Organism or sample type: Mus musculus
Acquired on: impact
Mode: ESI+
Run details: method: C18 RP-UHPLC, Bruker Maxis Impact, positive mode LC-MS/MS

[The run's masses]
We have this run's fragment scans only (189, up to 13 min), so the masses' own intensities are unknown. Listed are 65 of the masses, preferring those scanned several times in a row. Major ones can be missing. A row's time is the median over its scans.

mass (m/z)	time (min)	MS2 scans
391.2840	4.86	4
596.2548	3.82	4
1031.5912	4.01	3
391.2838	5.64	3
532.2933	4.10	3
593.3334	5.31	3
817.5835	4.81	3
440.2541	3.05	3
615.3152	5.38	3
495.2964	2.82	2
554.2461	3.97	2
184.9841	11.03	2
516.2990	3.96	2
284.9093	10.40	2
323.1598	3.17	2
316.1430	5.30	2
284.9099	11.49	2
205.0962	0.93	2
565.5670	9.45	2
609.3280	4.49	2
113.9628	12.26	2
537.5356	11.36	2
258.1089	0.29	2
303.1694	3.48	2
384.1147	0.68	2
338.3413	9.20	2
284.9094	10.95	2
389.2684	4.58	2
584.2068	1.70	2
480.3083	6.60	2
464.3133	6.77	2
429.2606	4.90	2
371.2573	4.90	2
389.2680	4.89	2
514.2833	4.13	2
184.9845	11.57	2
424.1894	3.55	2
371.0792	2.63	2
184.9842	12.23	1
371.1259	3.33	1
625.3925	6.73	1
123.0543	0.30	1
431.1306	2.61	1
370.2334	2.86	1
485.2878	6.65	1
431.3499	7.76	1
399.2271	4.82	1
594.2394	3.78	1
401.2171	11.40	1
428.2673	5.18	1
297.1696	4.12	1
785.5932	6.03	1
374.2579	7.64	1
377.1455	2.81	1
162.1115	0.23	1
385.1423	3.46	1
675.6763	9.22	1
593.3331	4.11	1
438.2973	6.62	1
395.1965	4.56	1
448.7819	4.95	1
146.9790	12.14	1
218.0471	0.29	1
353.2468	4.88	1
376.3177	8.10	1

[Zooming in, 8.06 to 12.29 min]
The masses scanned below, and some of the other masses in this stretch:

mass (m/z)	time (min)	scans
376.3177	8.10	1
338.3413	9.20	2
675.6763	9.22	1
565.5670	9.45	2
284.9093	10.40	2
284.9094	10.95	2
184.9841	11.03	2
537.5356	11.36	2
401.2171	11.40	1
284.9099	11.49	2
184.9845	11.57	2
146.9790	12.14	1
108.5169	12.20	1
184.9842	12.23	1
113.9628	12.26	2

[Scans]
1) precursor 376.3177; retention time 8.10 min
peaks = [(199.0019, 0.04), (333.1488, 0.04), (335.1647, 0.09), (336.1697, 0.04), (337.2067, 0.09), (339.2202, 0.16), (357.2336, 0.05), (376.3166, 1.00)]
Ion formula C22H43NNaO2+; adduct and structure open. Another ion of the same compound would help confirm this.

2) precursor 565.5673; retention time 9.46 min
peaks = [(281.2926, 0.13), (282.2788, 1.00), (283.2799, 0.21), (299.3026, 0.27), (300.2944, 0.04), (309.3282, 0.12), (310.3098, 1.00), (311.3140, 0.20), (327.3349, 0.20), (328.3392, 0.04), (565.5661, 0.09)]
Best ion formula, uncertain: C36H73N2O2+. The call may need more than this one scan.

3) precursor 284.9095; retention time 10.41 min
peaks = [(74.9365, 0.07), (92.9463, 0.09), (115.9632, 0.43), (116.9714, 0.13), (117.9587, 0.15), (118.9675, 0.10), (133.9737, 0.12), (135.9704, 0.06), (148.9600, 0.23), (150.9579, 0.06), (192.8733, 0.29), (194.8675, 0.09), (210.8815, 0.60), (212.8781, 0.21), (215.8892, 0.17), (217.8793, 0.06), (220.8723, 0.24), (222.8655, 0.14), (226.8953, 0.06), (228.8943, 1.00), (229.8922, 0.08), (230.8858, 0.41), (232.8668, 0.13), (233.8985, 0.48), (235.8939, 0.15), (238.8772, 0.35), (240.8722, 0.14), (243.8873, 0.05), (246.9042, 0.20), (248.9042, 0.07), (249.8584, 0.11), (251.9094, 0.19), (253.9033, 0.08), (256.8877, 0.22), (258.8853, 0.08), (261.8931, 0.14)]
Reads as inorganic or metal-containing ion.

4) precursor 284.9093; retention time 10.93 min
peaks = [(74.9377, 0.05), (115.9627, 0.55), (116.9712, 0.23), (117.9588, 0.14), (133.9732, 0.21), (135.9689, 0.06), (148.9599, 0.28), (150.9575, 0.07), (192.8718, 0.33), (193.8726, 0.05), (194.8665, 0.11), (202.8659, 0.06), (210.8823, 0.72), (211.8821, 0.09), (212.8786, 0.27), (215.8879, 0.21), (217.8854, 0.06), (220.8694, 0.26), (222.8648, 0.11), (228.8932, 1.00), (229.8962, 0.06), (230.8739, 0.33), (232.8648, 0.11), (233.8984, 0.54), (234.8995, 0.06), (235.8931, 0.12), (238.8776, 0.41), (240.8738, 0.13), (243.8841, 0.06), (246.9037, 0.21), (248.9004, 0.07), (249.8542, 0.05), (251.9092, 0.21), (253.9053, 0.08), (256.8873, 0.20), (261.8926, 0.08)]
Reads as inorganic or metal-containing ion.

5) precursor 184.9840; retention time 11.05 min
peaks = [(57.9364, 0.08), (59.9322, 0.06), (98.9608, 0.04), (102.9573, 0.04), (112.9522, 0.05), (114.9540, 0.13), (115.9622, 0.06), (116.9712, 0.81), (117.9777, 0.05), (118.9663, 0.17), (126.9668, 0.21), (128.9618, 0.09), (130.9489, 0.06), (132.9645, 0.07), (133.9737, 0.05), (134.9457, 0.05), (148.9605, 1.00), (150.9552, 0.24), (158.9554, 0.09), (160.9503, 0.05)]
Reads as inorganic or metal-containing ion.

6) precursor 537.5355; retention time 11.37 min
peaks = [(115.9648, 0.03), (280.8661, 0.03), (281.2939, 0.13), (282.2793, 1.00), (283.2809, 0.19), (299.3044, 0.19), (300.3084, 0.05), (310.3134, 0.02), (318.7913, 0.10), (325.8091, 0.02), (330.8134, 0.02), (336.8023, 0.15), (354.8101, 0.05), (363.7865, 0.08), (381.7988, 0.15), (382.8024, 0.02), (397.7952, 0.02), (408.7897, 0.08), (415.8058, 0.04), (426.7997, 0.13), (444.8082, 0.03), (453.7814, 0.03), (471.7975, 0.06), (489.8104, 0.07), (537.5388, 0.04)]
Ion formula C34H69N2O2+; adduct and structure open.

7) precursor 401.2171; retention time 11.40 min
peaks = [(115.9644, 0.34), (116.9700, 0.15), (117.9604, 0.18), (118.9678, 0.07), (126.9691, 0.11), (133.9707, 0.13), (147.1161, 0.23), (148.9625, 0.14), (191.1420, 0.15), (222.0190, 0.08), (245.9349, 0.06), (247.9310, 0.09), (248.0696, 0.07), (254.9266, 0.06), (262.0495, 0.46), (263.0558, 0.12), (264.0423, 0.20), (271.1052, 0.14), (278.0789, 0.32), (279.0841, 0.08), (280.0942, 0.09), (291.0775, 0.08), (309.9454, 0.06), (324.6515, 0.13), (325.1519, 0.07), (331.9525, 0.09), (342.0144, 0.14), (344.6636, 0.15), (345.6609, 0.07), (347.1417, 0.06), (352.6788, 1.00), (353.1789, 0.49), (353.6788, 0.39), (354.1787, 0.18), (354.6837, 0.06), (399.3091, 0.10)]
Reads as metal adduct ion.

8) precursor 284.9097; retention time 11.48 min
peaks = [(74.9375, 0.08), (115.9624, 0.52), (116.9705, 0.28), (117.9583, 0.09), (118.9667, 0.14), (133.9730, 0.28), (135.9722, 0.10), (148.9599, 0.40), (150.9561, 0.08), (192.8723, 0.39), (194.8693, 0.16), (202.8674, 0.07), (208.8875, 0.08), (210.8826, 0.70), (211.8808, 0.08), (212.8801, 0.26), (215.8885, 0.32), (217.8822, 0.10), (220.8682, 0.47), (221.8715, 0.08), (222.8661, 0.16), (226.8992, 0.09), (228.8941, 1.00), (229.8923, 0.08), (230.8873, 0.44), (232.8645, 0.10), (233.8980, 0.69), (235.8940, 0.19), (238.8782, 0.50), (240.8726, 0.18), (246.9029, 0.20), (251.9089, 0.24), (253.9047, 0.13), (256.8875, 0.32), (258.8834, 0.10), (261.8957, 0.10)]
Reads as inorganic or metal-containing ion.

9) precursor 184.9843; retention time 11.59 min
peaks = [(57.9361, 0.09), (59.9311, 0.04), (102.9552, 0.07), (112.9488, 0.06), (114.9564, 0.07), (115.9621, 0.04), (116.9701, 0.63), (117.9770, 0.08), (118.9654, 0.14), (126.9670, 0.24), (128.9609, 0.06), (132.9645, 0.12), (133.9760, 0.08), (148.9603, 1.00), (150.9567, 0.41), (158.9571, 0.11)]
Reads as inorganic or metal-containing ion.

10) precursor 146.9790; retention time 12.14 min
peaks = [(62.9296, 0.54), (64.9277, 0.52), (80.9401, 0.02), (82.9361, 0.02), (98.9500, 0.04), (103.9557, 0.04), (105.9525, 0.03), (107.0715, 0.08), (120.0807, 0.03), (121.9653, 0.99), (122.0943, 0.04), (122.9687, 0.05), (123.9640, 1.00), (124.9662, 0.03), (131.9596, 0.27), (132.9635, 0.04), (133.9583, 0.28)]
Reads as inorganic or metal-containing ion.

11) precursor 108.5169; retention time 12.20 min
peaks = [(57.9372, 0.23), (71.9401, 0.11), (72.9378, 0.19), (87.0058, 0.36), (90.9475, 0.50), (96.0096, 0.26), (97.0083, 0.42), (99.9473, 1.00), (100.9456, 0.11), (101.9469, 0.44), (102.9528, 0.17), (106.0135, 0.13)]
Reads as inorganic or metal-containing ion. A better scan would help confirm this.

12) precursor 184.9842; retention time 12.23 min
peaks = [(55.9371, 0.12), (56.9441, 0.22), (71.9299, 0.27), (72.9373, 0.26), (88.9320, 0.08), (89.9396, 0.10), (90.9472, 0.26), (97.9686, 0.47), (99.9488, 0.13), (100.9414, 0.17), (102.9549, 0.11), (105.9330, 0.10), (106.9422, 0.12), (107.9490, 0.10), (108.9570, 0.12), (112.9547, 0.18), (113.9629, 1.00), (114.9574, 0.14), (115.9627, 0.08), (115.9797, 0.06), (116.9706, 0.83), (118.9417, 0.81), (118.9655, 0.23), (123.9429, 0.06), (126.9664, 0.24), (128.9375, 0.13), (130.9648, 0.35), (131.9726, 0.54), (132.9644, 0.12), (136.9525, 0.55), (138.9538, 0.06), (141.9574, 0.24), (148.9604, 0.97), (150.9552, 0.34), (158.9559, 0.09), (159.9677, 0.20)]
Reads as inorganic or metal-containing ion. A better scan would help confirm this.

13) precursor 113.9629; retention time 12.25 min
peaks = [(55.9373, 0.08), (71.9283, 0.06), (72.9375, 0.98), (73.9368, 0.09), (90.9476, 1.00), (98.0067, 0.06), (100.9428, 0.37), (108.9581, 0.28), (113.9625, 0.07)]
Reads as inorganic or metal-containing ion.

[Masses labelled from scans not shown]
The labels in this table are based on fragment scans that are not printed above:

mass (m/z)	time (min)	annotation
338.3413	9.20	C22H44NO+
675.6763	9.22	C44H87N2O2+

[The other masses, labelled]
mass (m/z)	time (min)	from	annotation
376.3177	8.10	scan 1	probably C22H43NNaO2+
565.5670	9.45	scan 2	tentatively C36H73N2O2+
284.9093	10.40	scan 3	probably an inorganic or metal-containing ion
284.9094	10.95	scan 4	probably an inorganic or metal-containing ion
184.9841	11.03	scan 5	probably an inorganic or metal-containing ion
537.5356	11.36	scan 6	probably C34H69N2O2+
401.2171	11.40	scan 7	probably a metal adduct ion
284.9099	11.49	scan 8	probably an inorganic or metal-containing ion
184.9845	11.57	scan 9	probably an inorganic or metal-containing ion
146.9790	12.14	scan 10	probably an inorganic or metal-containing ion
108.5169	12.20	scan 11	probably an inorganic or metal-containing ion
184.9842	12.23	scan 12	probably an inorganic or metal-containing ion
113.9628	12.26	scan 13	probably an inorganic or metal-containing ion